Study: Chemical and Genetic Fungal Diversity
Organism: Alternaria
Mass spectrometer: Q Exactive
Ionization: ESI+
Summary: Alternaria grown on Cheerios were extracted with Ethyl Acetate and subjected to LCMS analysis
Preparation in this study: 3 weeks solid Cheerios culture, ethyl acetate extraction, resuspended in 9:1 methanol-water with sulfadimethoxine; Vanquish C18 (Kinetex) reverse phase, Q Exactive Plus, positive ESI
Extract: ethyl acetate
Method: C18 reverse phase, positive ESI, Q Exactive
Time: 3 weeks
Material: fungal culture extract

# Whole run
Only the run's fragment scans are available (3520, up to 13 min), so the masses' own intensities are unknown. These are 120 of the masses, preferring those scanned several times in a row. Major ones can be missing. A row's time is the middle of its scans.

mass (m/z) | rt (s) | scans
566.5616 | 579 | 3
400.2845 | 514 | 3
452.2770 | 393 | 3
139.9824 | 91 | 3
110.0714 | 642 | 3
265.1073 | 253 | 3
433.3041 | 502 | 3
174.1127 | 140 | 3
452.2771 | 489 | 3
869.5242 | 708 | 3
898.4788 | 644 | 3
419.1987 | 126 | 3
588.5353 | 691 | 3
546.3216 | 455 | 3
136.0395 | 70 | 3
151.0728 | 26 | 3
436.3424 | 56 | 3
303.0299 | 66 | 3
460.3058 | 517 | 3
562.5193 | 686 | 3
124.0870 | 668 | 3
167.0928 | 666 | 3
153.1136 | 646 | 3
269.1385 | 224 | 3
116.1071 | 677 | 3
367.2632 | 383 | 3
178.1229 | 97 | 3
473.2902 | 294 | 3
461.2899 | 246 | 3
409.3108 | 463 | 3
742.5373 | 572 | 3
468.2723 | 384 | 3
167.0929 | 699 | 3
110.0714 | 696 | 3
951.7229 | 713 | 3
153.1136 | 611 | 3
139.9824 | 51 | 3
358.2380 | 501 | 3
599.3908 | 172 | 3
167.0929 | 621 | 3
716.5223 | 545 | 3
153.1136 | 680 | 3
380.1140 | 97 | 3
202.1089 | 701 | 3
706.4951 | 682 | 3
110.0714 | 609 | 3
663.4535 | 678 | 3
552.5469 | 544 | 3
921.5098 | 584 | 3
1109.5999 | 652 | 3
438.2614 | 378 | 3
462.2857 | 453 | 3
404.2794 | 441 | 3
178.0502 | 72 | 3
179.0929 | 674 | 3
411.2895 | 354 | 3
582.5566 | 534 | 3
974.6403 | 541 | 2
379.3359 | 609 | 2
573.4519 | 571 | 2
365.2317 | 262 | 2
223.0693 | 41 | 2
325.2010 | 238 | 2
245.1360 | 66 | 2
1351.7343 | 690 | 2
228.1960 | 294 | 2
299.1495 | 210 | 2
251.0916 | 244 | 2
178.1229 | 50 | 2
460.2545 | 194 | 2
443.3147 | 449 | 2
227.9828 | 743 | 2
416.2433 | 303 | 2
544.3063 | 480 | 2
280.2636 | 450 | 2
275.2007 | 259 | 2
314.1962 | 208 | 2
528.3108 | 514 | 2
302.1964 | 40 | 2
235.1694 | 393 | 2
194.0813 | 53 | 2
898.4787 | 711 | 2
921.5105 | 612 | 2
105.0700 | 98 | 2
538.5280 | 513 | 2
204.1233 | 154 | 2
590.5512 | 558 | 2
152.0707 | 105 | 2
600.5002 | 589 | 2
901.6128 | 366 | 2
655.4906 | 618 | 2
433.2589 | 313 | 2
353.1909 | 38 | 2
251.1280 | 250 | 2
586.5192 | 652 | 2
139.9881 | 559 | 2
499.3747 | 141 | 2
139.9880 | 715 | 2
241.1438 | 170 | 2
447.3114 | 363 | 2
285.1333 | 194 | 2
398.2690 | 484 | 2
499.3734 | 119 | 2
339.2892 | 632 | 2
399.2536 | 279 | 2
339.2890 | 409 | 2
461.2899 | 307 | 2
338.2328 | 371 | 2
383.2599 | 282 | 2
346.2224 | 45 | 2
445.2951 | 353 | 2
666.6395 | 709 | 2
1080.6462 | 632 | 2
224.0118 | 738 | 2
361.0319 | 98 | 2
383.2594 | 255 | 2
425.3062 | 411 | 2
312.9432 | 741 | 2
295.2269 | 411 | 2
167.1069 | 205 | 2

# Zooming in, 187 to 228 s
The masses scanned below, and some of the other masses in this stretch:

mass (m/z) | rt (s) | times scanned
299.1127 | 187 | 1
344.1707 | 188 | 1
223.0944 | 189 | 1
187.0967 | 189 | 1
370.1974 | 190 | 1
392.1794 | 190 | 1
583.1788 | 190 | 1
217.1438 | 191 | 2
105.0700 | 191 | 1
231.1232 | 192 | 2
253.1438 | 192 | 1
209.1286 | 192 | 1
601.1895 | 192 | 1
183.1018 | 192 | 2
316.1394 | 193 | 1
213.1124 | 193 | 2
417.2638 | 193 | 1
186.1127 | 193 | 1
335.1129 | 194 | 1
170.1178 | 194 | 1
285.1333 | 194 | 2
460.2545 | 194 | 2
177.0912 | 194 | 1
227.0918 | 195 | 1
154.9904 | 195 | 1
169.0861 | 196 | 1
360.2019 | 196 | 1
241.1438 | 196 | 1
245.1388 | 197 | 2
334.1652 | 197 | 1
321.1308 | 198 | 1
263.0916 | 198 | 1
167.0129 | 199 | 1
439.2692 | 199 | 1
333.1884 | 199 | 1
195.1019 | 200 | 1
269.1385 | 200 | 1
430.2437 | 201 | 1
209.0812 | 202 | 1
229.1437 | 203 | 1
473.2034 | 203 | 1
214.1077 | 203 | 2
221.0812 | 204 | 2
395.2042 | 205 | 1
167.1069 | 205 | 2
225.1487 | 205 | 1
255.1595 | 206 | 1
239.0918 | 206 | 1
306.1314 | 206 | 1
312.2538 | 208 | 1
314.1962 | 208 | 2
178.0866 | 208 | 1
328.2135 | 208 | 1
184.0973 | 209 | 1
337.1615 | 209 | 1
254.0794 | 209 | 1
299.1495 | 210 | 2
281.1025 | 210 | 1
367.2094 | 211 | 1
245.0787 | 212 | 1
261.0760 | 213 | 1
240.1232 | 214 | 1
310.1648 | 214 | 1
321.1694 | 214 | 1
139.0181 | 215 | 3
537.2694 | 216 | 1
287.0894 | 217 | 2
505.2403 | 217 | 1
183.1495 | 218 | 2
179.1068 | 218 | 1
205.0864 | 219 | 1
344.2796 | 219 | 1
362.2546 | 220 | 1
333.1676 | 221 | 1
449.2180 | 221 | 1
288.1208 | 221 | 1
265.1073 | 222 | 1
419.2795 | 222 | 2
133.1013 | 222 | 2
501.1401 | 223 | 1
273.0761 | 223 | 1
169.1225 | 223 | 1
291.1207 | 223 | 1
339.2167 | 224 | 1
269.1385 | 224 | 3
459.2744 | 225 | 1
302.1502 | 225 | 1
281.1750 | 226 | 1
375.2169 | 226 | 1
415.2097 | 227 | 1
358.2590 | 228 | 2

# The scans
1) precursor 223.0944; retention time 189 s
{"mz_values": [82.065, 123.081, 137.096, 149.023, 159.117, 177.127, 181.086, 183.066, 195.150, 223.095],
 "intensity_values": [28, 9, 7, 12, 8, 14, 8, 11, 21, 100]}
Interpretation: Low-mass fragments fit 137.096 C9H13O+, 123.081 C8H11O+, 82.065 C5H8N+.

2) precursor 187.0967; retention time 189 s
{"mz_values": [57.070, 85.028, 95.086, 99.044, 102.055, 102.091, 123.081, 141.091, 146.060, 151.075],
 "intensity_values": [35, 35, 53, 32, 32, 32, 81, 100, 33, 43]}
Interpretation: C9H15O4+; most likely C9H14O4 as [M+H]+. No structure assigned.
Peaks:
  m/z 57.070 C4H9+
  m/z 85.028 C4H5O2+
  m/z 95.086 C7H11+ (C2H4O4 lost)
  m/z 99.044 C5H7O2+ (C4H8O2 lost)
  m/z 123.081 C8H11O+ (CH2O2 + H2O lost)
  m/z 141.091 C8H13O2+ (CH2O2 lost)
  m/z 151.075 C9H11O2+ (2 H2O lost)

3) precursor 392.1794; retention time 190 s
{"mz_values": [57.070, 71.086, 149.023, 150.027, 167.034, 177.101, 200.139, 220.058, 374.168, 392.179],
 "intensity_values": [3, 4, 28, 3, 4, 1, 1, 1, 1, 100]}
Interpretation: C17H27N3NaO6+; most likely C17H27N3O6 as [M+Na]+. No structure assigned. Class: Carboxylic acids and derivatives. This ion alone may not settle the call.
Peaks:
  m/z 57.070 C4H9+
  m/z 71.086 C5H11+
  m/z 149.023 C8H5O3+
  m/z 167.034 C8H7O4+
  m/z 392.179 C17H27N3NaO6+ (precursor)

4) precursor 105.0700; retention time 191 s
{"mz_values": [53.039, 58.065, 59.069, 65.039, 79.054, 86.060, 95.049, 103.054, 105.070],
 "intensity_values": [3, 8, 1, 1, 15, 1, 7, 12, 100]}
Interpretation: Ion formula C8H9+; adduct and structure open.

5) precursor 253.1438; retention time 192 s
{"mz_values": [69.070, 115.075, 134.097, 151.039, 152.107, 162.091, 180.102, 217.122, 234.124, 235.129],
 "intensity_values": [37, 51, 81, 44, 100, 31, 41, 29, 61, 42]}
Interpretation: Best ion formula, uncertain: C14H21O4+.
Peaks:
  m/z 69.070 C5H9+
  m/z 115.075 C6H11O2+
  m/z 151.039 C8H7O3+
  m/z 217.122 C14H17O2+ (2 H2O lost)
  m/z 234.124 C14H18O3+•

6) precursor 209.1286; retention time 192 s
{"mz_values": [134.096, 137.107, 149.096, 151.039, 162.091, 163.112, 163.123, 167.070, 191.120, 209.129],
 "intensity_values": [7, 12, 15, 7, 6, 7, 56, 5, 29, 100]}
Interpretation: Ion formula C11H17N2O2+; adduct and structure open.
Peaks:
  m/z 134.096 C9H12N+ (C2H5NO2 lost)
  m/z 137.107 C8H13N2+ (C3H4O2 lost)
  m/z 149.096 C10H13O+ (CH4N2O lost)
  m/z 162.091 C10H12NO+ (CH5NO lost)
  m/z 163.123 C10H15N2+ (CH2O2 lost)
  m/z 209.129 C11H17N2O2+ (precursor)

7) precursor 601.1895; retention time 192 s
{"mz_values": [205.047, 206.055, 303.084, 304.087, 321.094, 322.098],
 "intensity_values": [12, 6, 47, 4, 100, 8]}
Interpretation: C28H34NaO13+; most likely C28H34O13 as [M+Na]+. No structure assigned.
Peaks:
  m/z 205.047 C9H10NaO4+
  m/z 303.084 C14H16NaO6+
  m/z 321.094 C14H18NaO7+

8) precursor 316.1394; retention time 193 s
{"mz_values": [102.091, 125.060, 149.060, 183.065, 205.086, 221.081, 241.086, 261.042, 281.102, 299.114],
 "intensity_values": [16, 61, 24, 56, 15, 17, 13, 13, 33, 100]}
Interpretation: C14H22NO7+; most likely C14H18O7 as [M+NH4]+. No structure assigned.
Peaks:
  m/z 125.060 C7H9O2+
  m/z 149.060 C9H9O2+
  m/z 183.065 C9H11O4+
  m/z 205.086 C12H13O3+
  m/z 221.081 C12H13O4+
  m/z 281.102 C14H17O6+ (H2O + NH3 lost)

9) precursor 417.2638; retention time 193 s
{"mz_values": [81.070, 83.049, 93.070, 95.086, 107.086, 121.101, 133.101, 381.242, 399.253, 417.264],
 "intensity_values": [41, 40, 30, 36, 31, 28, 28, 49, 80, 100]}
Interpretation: Best ion formula, uncertain: C25H37O5+.
Peaks:
  m/z 81.070 C6H9+
  m/z 83.049 C5H7O+
  m/z 93.070 C7H9+
  m/z 95.086 C7H11+
  m/z 107.086 C8H11+
  m/z 133.101 C10H13+
  m/z 381.242 C25H33O3+ (2 H2O lost)
  m/z 399.253 C25H35O4+ (H2O lost)
  m/z 417.264 C25H37O5+ (precursor)

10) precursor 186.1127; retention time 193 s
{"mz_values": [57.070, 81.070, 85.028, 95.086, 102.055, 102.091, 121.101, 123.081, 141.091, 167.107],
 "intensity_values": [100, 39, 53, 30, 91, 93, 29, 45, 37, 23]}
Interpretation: C9H16NO3+; most likely C9H15NO3 as [M+H]+. No structure assigned.
Peaks:
  m/z 57.070 C4H9+
  m/z 81.070 C6H9+
  m/z 85.028 C4H5O2+
  m/z 95.086 C7H11+ (C2H5NO3 lost)
  m/z 102.055 C4H8NO2+ (C5H8O lost)
  m/z 102.091 C5H12NO+ (C4H4O2 lost)
  m/z 123.081 C8H11O+ (CH5NO2 lost)
  m/z 141.091 C8H13O2+ (CH3NO lost)
Ranked candidates for C9H15NO3 [M+H]+:
  CC(=O)CC(=O)NC(=O)CC(C)C (in silico), p=0.07
  2-methyl-N-(3-oxobutanoyl)butanamide, CCC(C)C(=O)NC(=O)CC(C)=O, p=0.06
  N-(3-oxobutanoyl)pentanamide, CCCCC(=O)NC(=O)CC(C)=O, p=0.04
  something else, p=0.83

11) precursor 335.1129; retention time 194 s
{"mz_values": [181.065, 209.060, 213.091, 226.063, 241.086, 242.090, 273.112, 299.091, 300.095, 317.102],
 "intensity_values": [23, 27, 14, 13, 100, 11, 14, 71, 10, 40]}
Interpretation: C17H19O7+; most likely C17H18O7 as [M+H]+. No structure assigned.
Peaks:
  m/z 181.065 C13H9O+
  m/z 209.060 C14H9O2+
  m/z 213.091 C14H13O2+
  m/z 226.063 C14H10O3+•
  m/z 241.086 C15H13O3+ (C2H6O4 lost)
  m/z 273.112 C16H17O4+ (CH2O3 lost)
  m/z 299.091 C17H15O5+ (2 H2O lost)
  m/z 317.102 C17H17O6+ (H2O lost)

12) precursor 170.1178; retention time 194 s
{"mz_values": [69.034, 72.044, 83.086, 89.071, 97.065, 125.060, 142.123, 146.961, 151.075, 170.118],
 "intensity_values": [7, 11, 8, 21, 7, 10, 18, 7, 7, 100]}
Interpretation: C9H16NO2+; most likely C9H15NO2 as [M+H]+. No structure assigned.
Peaks:
  m/z 69.034 C4H5O+
  m/z 72.044 C3H6NO+ (C6H10O lost)
  m/z 83.086 C6H11+ (C3H5NO2 lost)
  m/z 97.065 C6H9O+ (C3H7NO lost)
  m/z 125.060 C7H9O2+ (C2H7N lost)
  m/z 142.123 C8H16NO+ (CO lost)
  m/z 170.118 C9H16NO2+ (precursor)

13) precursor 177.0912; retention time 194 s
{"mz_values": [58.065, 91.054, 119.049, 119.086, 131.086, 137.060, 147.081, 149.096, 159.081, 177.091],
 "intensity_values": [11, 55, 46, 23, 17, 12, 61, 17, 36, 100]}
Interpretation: Ion formula C11H13O2+; adduct and structure open.
Peaks:
  m/z 91.054 C7H7+ (C4H6O2 lost)
  m/z 119.049 C8H7O+ (C3H6O lost)
  m/z 119.086 C9H11+ (C2H2O2 lost)
  m/z 131.086 C10H11+ (CH2O2 lost)
  m/z 137.060 C8H9O2+ (C3H4 lost)
  m/z 147.081 C10H11O+ (CH2O lost)
  m/z 149.096 C10H13O+ (CO lost)
  m/z 159.081 C11H11O+ (H2O lost)
  m/z 177.091 C11H13O2+ (precursor)

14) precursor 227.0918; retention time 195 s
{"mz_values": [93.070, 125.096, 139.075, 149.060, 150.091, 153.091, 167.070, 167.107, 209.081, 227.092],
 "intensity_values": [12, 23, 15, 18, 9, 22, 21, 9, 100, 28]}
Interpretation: C11H15O5+; most likely C11H14O5 as [M+H]+. No structure assigned. Class: Pyrans.
Peaks:
  m/z 93.070 C7H9+
  m/z 125.096 C8H13O+
  m/z 139.075 C8H11O2+ (C3H4O3 lost)
  m/z 149.060 C9H9O2+ (C2H6O3 lost)
  m/z 153.091 C9H13O2+ (C2H2O3 lost)
  m/z 167.070 C9H11O3+ (C2H4O2 lost)
  m/z 209.081 C11H13O4+ (H2O lost)
  m/z 227.092 C11H15O5+ (precursor)

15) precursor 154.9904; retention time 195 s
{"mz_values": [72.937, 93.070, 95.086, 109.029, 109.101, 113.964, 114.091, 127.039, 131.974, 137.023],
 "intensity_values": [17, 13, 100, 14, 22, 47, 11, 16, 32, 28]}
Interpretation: Likely iron adduct ion: FeC4H7N2O+. This scan alone may not settle the call.

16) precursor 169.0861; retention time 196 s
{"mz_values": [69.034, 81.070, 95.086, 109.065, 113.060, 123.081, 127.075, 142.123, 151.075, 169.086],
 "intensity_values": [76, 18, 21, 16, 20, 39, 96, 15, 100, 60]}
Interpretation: C9H13O3+; most likely C9H12O3 as [M+H]+. No structure assigned.
Peaks:
  m/z 69.034 C4H5O+
  m/z 81.070 C6H9+ (C3H4O3 lost)
  m/z 95.086 C7H11+ (C2H2O3 lost)
  m/z 109.065 C7H9O+ (C2H4O2 lost)
  m/z 113.060 C6H9O2+ (C3H4O lost)
  m/z 123.081 C8H11O+ (CH2O2 lost)
  m/z 127.075 C7H11O2+ (C2H2O lost)
  m/z 151.075 C9H11O2+ (H2O lost)
  m/z 169.086 C9H13O3+ (precursor)

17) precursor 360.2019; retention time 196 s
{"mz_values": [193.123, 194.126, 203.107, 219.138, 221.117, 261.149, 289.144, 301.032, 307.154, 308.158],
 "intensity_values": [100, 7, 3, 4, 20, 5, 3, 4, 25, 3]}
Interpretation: C17H30NO7+; most likely C17H26O7 as [M+NH4]+. No structure assigned.
Peaks:
  m/z 193.123 C12H17O2+
  m/z 261.149 C16H21O3+
  m/z 307.154 C17H23O5+ (2 H2O + NH3 lost)

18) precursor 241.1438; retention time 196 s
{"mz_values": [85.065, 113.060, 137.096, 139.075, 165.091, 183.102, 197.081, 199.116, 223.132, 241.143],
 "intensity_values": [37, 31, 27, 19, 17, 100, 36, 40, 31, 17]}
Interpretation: C13H21O4+; most likely C13H20O4 as [M+H]+. No structure assigned.
Peaks:
  m/z 85.065 C5H9O+
  m/z 113.060 C6H9O2+
  m/z 137.096 C9H13O+
  m/z 139.075 C8H11O2+
  m/z 165.091 C10H13O2+ (C3H8O2 lost)
  m/z 183.102 C10H15O3+ (C3H6O lost)
  m/z 197.081 C10H13O4+ (C3H8 lost)
  m/z 223.132 C13H19O3+ (H2O lost)
  m/z 241.143 C13H21O4+ (precursor)

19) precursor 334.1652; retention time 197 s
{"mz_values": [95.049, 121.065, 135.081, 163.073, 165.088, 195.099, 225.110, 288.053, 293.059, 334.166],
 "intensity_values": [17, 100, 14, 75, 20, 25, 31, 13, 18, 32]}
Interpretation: Best ion formula, uncertain: C18H24NO5+.

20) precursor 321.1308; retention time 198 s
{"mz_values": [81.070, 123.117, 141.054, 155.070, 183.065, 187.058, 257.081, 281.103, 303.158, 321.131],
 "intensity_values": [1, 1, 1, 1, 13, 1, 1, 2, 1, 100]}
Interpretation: Best ion formula, uncertain: C15H22NaO6+.
Peaks:
  m/z 81.070 C6H9+
  m/z 123.117 C9H15+
  m/z 141.054 C7H9O3+
  m/z 155.070 C8H11O3+
  m/z 183.065 C9H11O4+
  m/z 187.058 C6H12NaO5+
  m/z 321.131 C15H22NaO6+ (precursor)

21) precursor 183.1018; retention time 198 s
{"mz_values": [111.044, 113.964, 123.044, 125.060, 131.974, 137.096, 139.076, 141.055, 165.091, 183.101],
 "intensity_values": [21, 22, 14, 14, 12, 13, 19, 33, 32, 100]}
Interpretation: C10H15O3+; most likely C10H14O3 as [M+H]+. No structure assigned.
Peaks:
  m/z 111.044 C6H7O2+ (C4H8O lost)
  m/z 123.044 C7H7O2+ (C3H8O lost)
  m/z 125.060 C7H9O2+ (C3H6O lost)
  m/z 137.096 C9H13O+ (CH2O2 lost)
  m/z 139.076 C8H11O2+ (C2H4O lost)
  m/z 141.055 C7H9O3+ (C3H6 lost)
  m/z 165.091 C10H13O2+ (H2O lost)
  m/z 183.101 C10H15O3+ (precursor)

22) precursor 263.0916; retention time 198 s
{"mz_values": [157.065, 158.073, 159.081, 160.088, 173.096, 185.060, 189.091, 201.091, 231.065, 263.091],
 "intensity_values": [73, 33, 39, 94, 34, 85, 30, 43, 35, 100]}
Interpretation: Ion formula C14H15O5+; adduct and structure open.
Peaks:
  m/z 157.065 C11H9O+
  m/z 158.073 C11H10O+•
  m/z 159.081 C11H11O+
  m/z 160.088 C11H12O+•
  m/z 173.096 C12H13O+ (C2H2O4 lost)
  m/z 185.060 C12H9O2+ (C2H6O3 lost)
  m/z 189.091 C12H13O2+ (C2H2O3 lost)
  m/z 201.091 C13H13O2+ (CH2O3 lost)
  m/z 231.065 C13H11O4+ (CH4O lost)
  m/z 263.091 C14H15O5+ (precursor)
Ranked candidates for C14H14O5 [M+H]+:
  COc1cc(C)c2c(c1)C1OC(=O)CC1(C)OC2=O, p=0.06
  COC(=O)C12CC(=O)OC1c1cc(OC)ccc1C2, p=0.05
  CC=C1C(=O)OC23C=CC4C(OC)=COC(OC12)C43 (in silico), p=0.05
  COC(=O)C1=CC2C=C(C)C1C1(CCC(=O)O1)C2=O, p=0.03
  something else, p=0.81

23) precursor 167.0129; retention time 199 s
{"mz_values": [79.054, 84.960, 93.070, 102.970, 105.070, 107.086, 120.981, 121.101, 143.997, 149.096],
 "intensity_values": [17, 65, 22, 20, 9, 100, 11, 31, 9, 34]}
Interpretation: Likely inorganic or metal-containing ion. This scan alone may not settle the call.

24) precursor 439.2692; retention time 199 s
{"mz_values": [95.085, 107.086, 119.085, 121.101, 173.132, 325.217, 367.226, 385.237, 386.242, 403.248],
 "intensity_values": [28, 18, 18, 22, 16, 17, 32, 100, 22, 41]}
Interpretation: Neutral losses: 2 H2O to 403.248, 3 H2O to 385.237. Low-mass fragments fit 173.132 C13H17+, 119.085 C9H11+, 107.086 C8H11+, 95.085 C7H11+.

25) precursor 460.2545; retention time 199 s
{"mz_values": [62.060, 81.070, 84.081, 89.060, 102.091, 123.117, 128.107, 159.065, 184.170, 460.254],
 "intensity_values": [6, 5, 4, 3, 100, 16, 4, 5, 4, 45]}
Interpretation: Best ion formula, uncertain: C22H38NO9+. This scan alone may not settle the call.
Peaks:
  m/z 62.060 C2H8NO+
  m/z 81.070 C6H9+
  m/z 102.091 C5H12NO+
  m/z 123.117 C9H15+
  m/z 128.107 C7H14NO+
  m/z 159.065 C7H11O4+
  m/z 460.254 C22H38NO9+ (precursor)
Ranked candidates for C22H37NO9 [M+H]+:
  COC(=O)CCC(=O)OCCOC(=O)CCC(=O)OCCN1C(C)(C)CC(O)CC1(C)C (in silico), p=0.11
  something else, p=0.89

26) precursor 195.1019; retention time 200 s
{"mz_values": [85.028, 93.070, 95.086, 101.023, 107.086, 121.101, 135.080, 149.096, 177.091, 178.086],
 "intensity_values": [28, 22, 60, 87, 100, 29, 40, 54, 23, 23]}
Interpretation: Ion formula C11H15O3+; adduct and structure open.
Peaks:
  m/z 85.028 C4H5O2+
  m/z 93.070 C7H9+
  m/z 95.086 C7H11+
  m/z 101.023 C4H5O3+ (C7H10 lost)
  m/z 107.086 C8H11+ (C3H4O3 lost)
  m/z 135.080 C9H11O+ (C2H4O2 lost)
  m/z 149.096 C10H13O+ (CH2O2 lost)
  m/z 177.091 C11H13O2+ (H2O lost)

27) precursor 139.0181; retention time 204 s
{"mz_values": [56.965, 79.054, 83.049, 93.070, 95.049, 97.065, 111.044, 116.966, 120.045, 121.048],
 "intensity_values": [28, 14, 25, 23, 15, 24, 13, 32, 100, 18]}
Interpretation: No confident match or formula.

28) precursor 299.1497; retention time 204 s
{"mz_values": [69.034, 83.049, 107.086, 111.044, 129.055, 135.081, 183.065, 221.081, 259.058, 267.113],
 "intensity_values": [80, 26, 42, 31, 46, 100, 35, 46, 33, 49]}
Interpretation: C15H23O6+; most likely C15H22O6 as [M+H]+. No structure assigned.
Peaks:
  m/z 69.034 C4H5O+
  m/z 83.049 C5H7O+
  m/z 107.086 C8H11+
  m/z 111.044 C6H7O2+
  m/z 129.055 C6H9O3+
  m/z 135.081 C9H11O+
  m/z 183.065 C9H11O4+
  m/z 221.081 C12H13O4+
Ranked candidates for C15H22O6 [M+H]+:
  Cc1ccc(C2OC(CO)C(O)C(C(O)CO)O2)cc1C, p=0.19
  Cc1ccc(C2OCC(O)C(C(O)C(O)CO)O2)cc1C, p=0.05
  something else, p=0.76

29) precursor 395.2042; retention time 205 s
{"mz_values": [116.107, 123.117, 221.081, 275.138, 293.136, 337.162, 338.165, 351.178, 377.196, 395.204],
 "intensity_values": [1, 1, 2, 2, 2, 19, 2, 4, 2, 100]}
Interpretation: C19H32NaO7+; most likely C19H32O7 as [M+Na]+. No structure assigned.
Peaks:
  m/z 123.117 C9H15+
  m/z 293.136 C14H22NaO5+
  m/z 337.162 C16H26NaO6+ (C3H6O lost)
  m/z 351.178 C17H28NaO6+ (C2H4O lost)
  m/z 395.204 C19H32NaO7+ (precursor)

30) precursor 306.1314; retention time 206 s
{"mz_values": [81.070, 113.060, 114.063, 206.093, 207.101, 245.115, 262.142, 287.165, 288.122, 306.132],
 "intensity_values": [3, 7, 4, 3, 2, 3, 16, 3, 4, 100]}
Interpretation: C14H21NNaO5+; most likely C14H21NO5 as [M+Na]+. No structure assigned.
Peaks:
  m/z 81.070 C6H9+
  m/z 113.060 C6H9O2+
  m/z 207.101 C12H15O3+ (C2H6NNaO2 lost)
  m/z 245.115 C13H18NaO3+ (CH3NO2 lost)
  m/z 262.142 C13H21NNaO3+ (CO2 lost)
  m/z 288.122 C14H19NNaO4+ (H2O lost)
  m/z 306.132 C14H21NNaO5+ (precursor)

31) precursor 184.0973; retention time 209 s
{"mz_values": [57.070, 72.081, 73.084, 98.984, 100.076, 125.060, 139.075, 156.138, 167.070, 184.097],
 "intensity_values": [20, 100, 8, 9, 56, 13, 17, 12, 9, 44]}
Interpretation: C9H14NO3+; most likely C9H13NO3 as [M+H]+. No structure assigned.
Peaks:
  m/z 57.070 C4H9+
  m/z 72.081 C4H10N+
  m/z 100.076 C5H10NO+ (C4H4O2 lost)
  m/z 125.060 C7H9O2+ (C2H5NO lost)
  m/z 139.075 C8H11O2+ (CH3NO lost)
  m/z 167.070 C9H11O3+ (NH3 lost)
  m/z 184.097 C9H14NO3+ (precursor)
Ranked candidates for C9H13NO3 [M+H]+:
  3-Aipta, CC(=O)C1=C(O)C(C(C)C)NC1=O, p=0.25
  5-ethyl-3-(1-hydroxyethylidene)piperidine-2,4-dione, CCC1CNC(=O)C(=C(C)O)C1=O, p=0.09
  something else, p=0.66

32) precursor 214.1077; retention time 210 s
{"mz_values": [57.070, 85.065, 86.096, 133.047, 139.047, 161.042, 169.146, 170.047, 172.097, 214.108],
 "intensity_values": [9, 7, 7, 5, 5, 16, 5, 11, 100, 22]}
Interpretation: C10H16NO4+; most likely C10H15NO4 as [M+H]+. No structure assigned.
Peaks:
  m/z 57.070 C4H9+
  m/z 85.065 C5H9O+
  m/z 86.096 C5H12N+
  m/z 172.097 C8H14NO3+ (C2H2O lost)
  m/z 214.108 C10H16NO4+ (precursor)

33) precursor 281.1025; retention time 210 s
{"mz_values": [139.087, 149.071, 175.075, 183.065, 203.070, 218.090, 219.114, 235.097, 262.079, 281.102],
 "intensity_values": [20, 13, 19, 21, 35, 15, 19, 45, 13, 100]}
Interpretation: Neutral losses: CH2O2 to 235.097. Low-mass fragments fit 139.087 C7H11N2O+.

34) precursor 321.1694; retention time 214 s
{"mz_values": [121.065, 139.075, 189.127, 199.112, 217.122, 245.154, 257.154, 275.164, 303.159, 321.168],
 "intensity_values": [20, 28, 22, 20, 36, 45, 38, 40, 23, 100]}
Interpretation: C18H25O5+; most likely C18H24O5 as [M+H]+. No structure assigned.
Peaks:
  m/z 121.065 C8H9O+
  m/z 139.075 C8H11O2+
  m/z 189.127 C13H17O+
  m/z 199.112 C14H15O+
  m/z 217.122 C14H17O2+
  m/z 245.154 C16H21O2+ (C2H4O3 lost)
  m/z 257.154 C17H21O2+ (CH2O2 + H2O lost)
  m/z 275.164 C17H23O3+ (CH2O2 lost)
  m/z 303.159 C18H23O4+ (H2O lost)
  m/z 321.168 C18H25O5+ (precursor)

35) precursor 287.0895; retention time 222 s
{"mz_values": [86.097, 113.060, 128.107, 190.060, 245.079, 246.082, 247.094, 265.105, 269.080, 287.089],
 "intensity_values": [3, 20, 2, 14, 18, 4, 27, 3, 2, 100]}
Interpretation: C14H16NaO5+; most likely C14H16O5 as [M+Na]+. No structure assigned. This ion alone may not settle the call.
Peaks:
  m/z 113.060 C6H9O2+
  m/z 190.060 C9H11NaO3+•
  m/z 245.079 C12H14NaO4+ (C2H2O lost)
  m/z 287.089 C14H16NaO5+ (precursor)

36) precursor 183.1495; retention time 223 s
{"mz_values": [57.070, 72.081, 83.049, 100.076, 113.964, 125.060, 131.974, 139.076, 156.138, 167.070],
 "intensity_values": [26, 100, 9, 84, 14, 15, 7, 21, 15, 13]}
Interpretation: Best ion formula, uncertain: C10H19N2O+. This ion alone may not settle the call.
Peaks:
  m/z 57.070 C4H9+
  m/z 72.081 C4H10N+
  m/z 83.049 C5H7O+
  m/z 100.076 C5H10NO+ (C5H9N lost)
  m/z 156.138 C9H18NO+ (HCN lost)

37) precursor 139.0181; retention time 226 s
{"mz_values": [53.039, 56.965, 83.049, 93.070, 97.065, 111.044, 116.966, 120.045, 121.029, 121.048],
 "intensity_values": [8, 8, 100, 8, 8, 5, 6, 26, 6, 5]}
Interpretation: Unknown.

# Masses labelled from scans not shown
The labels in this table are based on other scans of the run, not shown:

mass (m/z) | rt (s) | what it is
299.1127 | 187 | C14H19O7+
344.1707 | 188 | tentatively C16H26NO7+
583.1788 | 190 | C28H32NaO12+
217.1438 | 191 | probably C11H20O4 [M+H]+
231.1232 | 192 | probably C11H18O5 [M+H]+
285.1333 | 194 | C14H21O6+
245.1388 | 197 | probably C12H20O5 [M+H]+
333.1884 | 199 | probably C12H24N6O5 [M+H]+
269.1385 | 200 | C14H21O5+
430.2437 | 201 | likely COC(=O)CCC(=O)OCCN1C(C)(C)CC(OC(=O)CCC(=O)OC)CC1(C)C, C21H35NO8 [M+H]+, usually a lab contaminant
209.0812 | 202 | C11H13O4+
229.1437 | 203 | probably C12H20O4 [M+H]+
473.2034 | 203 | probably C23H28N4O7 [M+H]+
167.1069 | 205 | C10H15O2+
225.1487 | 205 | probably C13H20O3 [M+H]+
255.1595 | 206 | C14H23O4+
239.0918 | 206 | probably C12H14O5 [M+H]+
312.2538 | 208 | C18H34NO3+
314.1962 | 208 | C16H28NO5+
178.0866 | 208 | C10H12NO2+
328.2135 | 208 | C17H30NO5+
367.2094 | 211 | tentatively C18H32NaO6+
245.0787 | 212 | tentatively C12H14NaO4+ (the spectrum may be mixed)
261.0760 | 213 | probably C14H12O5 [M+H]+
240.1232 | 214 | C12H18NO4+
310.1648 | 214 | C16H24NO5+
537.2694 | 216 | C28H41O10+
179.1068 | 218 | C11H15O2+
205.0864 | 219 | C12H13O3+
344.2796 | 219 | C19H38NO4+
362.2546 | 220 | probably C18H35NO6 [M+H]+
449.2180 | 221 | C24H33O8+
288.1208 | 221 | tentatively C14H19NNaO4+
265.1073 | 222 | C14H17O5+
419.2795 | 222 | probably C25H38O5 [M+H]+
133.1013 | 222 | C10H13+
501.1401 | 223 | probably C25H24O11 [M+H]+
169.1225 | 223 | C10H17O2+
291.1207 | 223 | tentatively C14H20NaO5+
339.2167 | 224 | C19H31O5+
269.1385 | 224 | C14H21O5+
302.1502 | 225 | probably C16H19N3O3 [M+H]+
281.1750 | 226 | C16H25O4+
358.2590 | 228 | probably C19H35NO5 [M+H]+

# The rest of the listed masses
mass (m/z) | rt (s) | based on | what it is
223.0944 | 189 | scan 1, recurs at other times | unlabelled (perhaps background, or a peak's tail)
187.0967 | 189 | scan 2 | probably C9H14O4 [M+H]+
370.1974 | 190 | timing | probably [M+H]+ of the molecule that gives 392.1794 (C17H27N3O6)
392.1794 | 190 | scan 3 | probably C17H27N3O6 [M+Na]+
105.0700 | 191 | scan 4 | probably C8H9+
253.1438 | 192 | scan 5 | tentatively C14H21O4+
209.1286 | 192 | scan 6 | C11H17N2O2+
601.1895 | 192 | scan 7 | probably C28H34O13 [M+Na]+
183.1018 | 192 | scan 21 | probably C10H14O3 [M+H]+
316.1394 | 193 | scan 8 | probably C14H18O7 [M+NH4]+
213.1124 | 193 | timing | probably [M+H-H2O]+ of the molecule that gives 231.1232 (C11H18O5)
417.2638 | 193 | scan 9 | tentatively C25H37O5+
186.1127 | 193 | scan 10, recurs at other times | probably C9H15NO3 [M+H]+ (perhaps background, or a peak's tail)
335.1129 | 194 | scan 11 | probably C17H18O7 [M+H]+
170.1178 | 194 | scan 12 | probably C9H15NO2 [M+H]+
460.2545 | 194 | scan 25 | tentatively C22H38NO9+
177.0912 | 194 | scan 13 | C11H13O2+
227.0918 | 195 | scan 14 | probably C11H14O5 [M+H]+
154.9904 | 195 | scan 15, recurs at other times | probably an iron adduct ion (perhaps background, or a peak's tail)
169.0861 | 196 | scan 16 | probably C9H12O3 [M+H]+
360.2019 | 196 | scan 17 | probably C17H26O7 [M+NH4]+
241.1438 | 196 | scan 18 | probably C13H20O4 [M+H]+
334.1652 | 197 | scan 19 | tentatively C18H24NO5+
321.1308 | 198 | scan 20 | tentatively C15H22NaO6+
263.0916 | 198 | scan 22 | C14H15O5+
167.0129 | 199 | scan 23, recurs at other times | probably an inorganic or metal-containing ion (perhaps background, or a peak's tail)
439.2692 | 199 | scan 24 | unlabelled
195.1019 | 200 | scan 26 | C11H15O3+
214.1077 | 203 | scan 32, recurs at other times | probably C10H15NO4 [M+H]+ (perhaps background, or a peak's tail)
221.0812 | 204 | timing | probably [M+H-H2O]+ of the molecule that gives 239.0918 (C12H14O5)
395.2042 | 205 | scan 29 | probably C19H32O7 [M+Na]+
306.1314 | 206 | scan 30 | probably C14H21NO5 [M+Na]+
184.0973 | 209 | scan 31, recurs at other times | probably C9H13NO3 [M+H]+ (perhaps background, or a peak's tail)
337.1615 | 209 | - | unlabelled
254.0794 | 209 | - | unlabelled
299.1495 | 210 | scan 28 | probably C15H22O6 [M+H]+
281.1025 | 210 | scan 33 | unlabelled
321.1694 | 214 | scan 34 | probably C18H24O5 [M+H]+
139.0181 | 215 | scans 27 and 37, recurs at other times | unlabelled (perhaps background, or a peak's tail)
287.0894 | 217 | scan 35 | probably C14H16O5 [M+Na]+
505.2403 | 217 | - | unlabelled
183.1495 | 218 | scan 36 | tentatively C10H19N2O+
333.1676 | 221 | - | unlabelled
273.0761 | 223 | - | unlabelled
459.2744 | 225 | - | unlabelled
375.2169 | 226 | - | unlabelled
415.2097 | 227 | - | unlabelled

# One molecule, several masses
- At 190 s, 2 masses probably come from one molecule, C17H27N3O6: 392.1794 [M+Na]+ and 370.1974 [M+H]+.
- At 192 s, 2 masses probably come from one molecule, C11H18O5: 231.1232 [M+H]+ and 213.1124 [M+H-H2O]+.
- At 206 s, 2 masses probably come from one molecule, C12H14O5: 239.0918 [M+H]+ and 221.0812 [M+H-H2O]+.